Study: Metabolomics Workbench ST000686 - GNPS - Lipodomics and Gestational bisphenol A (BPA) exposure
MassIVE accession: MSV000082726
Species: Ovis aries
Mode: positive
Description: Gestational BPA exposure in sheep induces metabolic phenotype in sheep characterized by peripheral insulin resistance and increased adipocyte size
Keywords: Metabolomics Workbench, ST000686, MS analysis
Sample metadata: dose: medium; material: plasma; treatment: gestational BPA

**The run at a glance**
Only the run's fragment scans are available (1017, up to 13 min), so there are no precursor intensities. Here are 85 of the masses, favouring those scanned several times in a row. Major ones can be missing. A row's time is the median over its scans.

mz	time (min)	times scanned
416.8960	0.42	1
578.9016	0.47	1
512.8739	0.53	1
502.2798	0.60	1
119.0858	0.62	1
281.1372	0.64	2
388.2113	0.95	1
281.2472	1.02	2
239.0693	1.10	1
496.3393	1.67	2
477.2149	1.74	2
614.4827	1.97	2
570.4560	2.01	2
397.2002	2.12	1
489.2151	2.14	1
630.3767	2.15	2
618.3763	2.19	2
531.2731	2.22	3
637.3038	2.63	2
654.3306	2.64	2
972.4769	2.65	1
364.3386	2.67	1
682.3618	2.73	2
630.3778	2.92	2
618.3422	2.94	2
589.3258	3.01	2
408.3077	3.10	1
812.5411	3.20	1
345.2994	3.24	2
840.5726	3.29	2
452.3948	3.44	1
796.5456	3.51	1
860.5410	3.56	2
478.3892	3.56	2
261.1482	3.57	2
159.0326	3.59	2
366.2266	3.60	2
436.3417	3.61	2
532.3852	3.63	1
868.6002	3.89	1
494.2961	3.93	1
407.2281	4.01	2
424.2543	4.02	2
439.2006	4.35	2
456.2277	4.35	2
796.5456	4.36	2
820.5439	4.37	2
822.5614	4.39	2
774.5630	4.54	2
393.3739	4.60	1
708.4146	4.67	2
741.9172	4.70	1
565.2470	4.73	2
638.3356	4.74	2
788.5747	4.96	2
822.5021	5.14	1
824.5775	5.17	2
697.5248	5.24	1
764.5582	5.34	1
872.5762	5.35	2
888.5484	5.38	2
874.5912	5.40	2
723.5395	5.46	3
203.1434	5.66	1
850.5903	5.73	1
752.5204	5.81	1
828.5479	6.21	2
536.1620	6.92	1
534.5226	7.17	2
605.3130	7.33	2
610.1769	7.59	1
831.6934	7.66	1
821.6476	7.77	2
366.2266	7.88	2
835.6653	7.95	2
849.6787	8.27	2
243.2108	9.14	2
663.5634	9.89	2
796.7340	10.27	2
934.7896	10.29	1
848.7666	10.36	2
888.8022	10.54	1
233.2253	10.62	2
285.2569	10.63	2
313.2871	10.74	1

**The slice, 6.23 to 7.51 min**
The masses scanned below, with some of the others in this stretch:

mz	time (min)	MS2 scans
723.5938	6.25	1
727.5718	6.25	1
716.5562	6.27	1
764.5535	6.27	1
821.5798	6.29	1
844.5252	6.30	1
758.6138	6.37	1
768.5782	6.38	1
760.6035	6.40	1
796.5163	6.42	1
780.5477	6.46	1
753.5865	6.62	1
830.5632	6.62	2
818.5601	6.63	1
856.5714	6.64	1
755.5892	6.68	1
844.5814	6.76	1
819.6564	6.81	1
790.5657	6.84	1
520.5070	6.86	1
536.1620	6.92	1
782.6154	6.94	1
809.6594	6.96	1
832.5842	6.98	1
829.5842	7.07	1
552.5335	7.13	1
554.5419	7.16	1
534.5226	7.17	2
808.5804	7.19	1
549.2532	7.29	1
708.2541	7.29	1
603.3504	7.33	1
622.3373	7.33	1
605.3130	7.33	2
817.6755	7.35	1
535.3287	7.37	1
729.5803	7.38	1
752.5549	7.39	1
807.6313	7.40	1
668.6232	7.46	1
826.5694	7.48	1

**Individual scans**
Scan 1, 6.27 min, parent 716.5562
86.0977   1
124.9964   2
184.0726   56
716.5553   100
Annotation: C40H79NO7P+; most likely C40H78NO7P as [M+H]+. No structure assigned.
Peak assignments:
184.0726 C5H15NO4P+
716.5553 C40H79NO7P+ (precursor)

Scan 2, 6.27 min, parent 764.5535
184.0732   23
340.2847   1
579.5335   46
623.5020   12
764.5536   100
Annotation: Tentative composition C44H79NO7P+. This scan alone may not settle the call.
Peak assignments:
184.0732 C5H15NO4P+
579.5335 C37H71O4+ loss of C7H8NO3P
764.5536 C44H79NO7P+ (precursor)

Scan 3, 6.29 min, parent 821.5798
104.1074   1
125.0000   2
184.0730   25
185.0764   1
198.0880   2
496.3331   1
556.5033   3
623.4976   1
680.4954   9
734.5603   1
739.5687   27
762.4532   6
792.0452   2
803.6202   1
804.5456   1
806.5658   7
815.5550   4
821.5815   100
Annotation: C46H82N2O8P+; most likely C46H78NO8P as [M+NH4]+. No structure assigned. Class: Glycerophospholipids.
Peak assignments:
104.1074 C5H14NO+
125.0000 C2H6O4P+
184.0730 C5H15NO4P+
198.0880 C6H17NO4P+
739.5687 C42H80N2O6P+ loss of C4H2O2
821.5815 C46H82N2O8P+ (precursor)

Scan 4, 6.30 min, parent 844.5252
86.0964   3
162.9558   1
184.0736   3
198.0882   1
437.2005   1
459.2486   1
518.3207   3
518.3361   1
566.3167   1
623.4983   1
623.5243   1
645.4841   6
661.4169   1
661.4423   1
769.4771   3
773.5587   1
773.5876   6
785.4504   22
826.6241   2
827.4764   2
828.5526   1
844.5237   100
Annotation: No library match. No formula scored well. Precursor loses C3H9N to 785.4504. Small ions: 86.0964 C5H12N+.

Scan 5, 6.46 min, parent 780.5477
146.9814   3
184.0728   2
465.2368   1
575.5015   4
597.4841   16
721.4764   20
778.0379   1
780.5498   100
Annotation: C42H80NNaO8P+; most likely C42H80NO8P as [M+Na]+. No structure assigned.
Peak assignments:
146.9814 C2H5NaO4P+
721.4764 C39H71NaO8P+ loss of C3H9N
780.5498 C42H80NNaO8P+ (precursor)

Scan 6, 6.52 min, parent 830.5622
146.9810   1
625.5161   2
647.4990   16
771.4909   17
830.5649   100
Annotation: C46H82NNaO8P+; most likely C46H82NO8P as [M+Na]+. No structure assigned. Class: Glycerophospholipids.
Peak assignments:
146.9810 C2H5NaO4P+
771.4909 C43H73NaO8P+ loss of C3H9N
830.5649 C46H82NNaO8P+ (precursor)

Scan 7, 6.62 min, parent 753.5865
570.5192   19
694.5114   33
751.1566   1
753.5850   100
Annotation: C41H83N2NaO6P+; most likely C41H83N2O6P as [M+Na]+. No structure assigned.
Peak assignments:
694.5114 C38H74NNaO6P+ loss of C3H9N
753.5850 C41H83N2NaO6P+ (precursor)

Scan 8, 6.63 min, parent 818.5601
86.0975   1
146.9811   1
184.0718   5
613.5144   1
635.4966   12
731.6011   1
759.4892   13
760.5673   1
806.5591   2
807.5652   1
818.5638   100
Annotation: C45H82NNaO8P+; most likely C45H82NO8P as [M+Na]+. No structure assigned.
Peak assignments:
146.9811 C2H5NaO4P+
759.4892 C42H73NaO8P+ loss of C3H9N
818.5638 C45H82NNaO8P+ (precursor)

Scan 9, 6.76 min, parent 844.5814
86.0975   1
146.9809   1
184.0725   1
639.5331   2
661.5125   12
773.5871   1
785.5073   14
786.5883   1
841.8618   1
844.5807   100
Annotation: C47H84NNaO8P+; most likely C47H84NO8P as [M+Na]+. No structure assigned.
Peak assignments:
146.9809 C2H5NaO4P+
785.5073 C44H75NaO8P+ loss of C3H9N
844.5807 C47H84NNaO8P+ (precursor)

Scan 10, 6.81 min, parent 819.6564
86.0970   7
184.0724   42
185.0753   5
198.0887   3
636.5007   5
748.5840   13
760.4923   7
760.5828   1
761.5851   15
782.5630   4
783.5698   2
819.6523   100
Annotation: C45H92N2O8P+; most likely C45H88NO8P as [M+NH4]+. No structure assigned. Class: Glycerophospholipids.
Peak assignments:
86.0970 C5H12N+
184.0724 C5H15NO4P+
198.0887 C6H17NO4P+
748.5840 C41H83NO8P+ loss of C4H9N
819.6523 C45H92N2O8P+ (precursor)

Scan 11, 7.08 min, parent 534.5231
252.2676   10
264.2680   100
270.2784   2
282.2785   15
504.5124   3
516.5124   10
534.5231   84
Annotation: The ion is C35H68NO2+.
Peak assignments:
252.2676 C17H34N+
264.2680 C18H34N+
282.2785 C18H36NO+
516.5124 C35H66NO+ loss of H2O
534.5231 C35H68NO2+ (precursor)

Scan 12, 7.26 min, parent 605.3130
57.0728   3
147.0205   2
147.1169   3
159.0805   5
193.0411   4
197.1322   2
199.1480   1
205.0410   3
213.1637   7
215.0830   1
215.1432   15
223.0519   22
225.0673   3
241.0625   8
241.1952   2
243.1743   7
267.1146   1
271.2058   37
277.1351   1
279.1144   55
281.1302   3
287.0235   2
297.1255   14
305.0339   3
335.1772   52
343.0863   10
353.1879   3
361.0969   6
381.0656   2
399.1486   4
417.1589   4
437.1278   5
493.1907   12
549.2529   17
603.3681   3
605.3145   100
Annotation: Tentative: Bis (2,4-di-tert-butylphenyl) pentaerythritol diphosphite (C33H50O6P2, [M+H]+), CC(C)(C)c1ccc(OP2OCC3(CO2)COP(Oc2ccc(C(C)(C)C)cc2C(C)(C)C)OC3)c(C(C)(C)C)c1, or a close isomer.
Peak assignments:
159.0805 C11H11O+
213.1637 C16H21+
215.1432 C15H19O+
223.0519 C11H12O3P+
243.1743 C17H23O+
271.2058 C19H27O+
335.1772 C19H28O3P+
605.3145 C33H51O6P2+ (precursor)

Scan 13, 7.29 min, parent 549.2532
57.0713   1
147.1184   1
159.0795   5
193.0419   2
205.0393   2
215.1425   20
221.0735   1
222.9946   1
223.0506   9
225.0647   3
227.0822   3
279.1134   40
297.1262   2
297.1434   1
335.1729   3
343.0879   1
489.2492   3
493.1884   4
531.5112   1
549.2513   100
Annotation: C29H43O6P2+; most likely C29H42O6P2 as [M+H]+. No structure assigned.
Chance of each structure for C29H42O6P2 [M+H]+:
CC(C)(C)c1ccc(OP2OCC3(CO2)COP(Oc2ccc(C(C)(C)C)cc2C(C)(C)C)OC3)cc1 (0.43)
CC(C)(C)c1ccc(OP2OCC3(COP(Oc4ccccc4C(C)(C)C)OC3)CO2)c(C(C)(C)C)c1 (0.32)
something else (0.25)
Peak assignments:
159.0795 C11H11O+
205.0393 C4H15O5P2+
215.1425 C15H19O+
223.0506 C11H12O3P+
227.0822 C11H16O3P+
279.1134 C15H20O3P+
297.1262 C22H17O+
335.1729 C12H33O6P2+
493.1884 C25H35O6P2+ loss of C4H8
549.2513 C29H43O6P2+ (precursor)

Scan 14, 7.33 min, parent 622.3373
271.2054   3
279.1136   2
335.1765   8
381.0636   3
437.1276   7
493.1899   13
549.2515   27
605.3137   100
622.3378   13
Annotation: Appears at about the same time as scan 12, and together they fit one molecule, C33H50O6P2, as [M+H]+ there and [M+NH4]+ here. [M+NH4]+ of C33H50O6P2, probably Bis (2,4-di-tert-butylphenyl) pentaerythritol diphosphite, CC(C)(C)c1ccc(OP2OCC3(CO2)COP(Oc2ccc(C(C)(C)C)cc2C(C)(C)C)OC3)c(C(C)(C)C)c1.
Chance of each structure for C33H50O6P2 [M+NH4]+:
Bis (2,4-di-tert-butylphenyl) pentaerythritol diphosphite, CC(C)(C)c1ccc(OP2OCC3(CO2)COP(Oc2ccc(C(C)(C)C)cc2C(C)(C)C)OC3)c(C(C)(C)C)c1 (0.71)
something else (0.29)
Peak assignments:
437.1276 C21H27O6P2+ loss of C12H27N
493.1899 C25H35O6P2+ loss of C8H19N
549.2515 C29H43O6P2+ loss of C4H11N
605.3137 C33H51O6P2+ loss of NH3
622.3378 C33H54NO6P2+ (precursor)

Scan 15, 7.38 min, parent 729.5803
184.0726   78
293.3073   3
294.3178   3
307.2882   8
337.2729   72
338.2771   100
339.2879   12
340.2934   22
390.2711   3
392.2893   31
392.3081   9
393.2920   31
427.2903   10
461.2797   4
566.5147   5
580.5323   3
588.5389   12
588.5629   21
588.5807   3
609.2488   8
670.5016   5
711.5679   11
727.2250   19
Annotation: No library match. No formula scored well. Precursor loses H2O to 711.5679, C2H8NO4P to 588.5629.

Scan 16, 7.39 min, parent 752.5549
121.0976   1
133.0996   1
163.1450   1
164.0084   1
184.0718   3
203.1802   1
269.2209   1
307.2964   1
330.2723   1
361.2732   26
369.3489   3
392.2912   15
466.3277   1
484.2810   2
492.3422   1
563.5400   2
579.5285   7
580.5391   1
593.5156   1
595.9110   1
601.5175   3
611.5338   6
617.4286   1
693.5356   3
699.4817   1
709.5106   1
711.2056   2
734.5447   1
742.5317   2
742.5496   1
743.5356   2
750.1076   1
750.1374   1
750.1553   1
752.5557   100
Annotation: The ion is C43H79NO7P+.
Peak assignments:
184.0718 C5H15NO4P+
203.1802 C15H23+
361.2732 C23H37O3+
369.3489 C27H45+
484.2810 C25H43NO6P+
563.5400 C37H71O3+ loss of C6H8NO4P
601.5175 C39H69O4+ loss of C4H10NO3P
709.5106 C41H74O7P+ loss of C2H5N
752.5557 C43H79NO7P+ (precursor)

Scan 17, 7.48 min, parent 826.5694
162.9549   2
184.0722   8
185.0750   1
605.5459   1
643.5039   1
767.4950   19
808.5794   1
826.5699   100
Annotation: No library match. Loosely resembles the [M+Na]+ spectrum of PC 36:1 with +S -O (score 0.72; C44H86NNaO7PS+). No formula scored well. Precursor loses C3H9N to 767.4950.

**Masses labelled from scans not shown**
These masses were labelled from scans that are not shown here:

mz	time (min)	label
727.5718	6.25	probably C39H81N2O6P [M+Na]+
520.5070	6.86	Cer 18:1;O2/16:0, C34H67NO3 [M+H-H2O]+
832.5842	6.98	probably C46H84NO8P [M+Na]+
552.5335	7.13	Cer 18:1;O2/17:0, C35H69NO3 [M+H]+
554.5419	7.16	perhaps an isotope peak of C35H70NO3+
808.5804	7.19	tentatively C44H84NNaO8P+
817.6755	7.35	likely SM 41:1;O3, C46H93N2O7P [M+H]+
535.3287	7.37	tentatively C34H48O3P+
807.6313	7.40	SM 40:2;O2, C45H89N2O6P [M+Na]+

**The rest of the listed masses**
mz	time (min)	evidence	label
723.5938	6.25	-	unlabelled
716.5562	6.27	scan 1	probably C40H78NO7P [M+H]+
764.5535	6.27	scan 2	tentatively C44H79NO7P+
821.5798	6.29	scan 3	probably C46H78NO8P [M+NH4]+
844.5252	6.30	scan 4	unlabelled
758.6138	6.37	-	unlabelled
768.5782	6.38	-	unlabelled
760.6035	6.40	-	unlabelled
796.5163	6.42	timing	probably [M+K]+ of the molecule that gives 780.5477 (C42H80NO8P)
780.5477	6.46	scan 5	probably C42H80NO8P [M+Na]+
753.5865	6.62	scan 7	probably C41H83N2O6P [M+Na]+
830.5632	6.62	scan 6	probably C46H82NO8P [M+Na]+
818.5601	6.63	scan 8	probably C45H82NO8P [M+Na]+
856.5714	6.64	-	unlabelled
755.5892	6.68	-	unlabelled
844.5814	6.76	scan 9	probably C47H84NO8P [M+Na]+
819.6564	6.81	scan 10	probably C45H88NO8P [M+NH4]+
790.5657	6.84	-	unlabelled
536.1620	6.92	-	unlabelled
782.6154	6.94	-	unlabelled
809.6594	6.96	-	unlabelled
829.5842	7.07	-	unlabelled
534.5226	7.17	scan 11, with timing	probably [M+H-H2O]+ of the molecule that gives 552.5335 (Cer 18:1;O2/17:0)
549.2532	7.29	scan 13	probably C29H42O6P2 [M+H]+
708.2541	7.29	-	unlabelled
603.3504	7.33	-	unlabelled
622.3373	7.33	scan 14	likely Bis (2,4-di-tert-butylphenyl) pentaerythritol diphosphite, C33H50O6P2 [M+NH4]+, usually a lab contaminant
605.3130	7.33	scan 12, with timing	probably [M+H]+ of the molecule that gives 622.3373 (C33H50O6P2), usually a lab contaminant
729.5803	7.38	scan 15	unlabelled
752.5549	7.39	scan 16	C43H79NO7P+
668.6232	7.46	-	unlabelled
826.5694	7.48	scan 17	unlabelled

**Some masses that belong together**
- At 6.46 min, 2 masses probably come from one molecule, C42H80NO8P: 780.5477 [M+Na]+ and 796.5163 [M+K]+.
- At 7.13 min, 2 masses probably come from one molecule, Cer 18:1;O2/17:0 (C35H69NO3): 552.5335 [M+H]+ and 534.5226 [M+H-H2O]+.
- At 7.33 min, 2 masses probably come from one molecule, likely Bis (2,4-di-tert-butylphenyl) pentaerythritol diphosphite (C33H50O6P2), usually a lab contaminant: 622.3373 [M+NH4]+ and 605.3130 [M+H]+.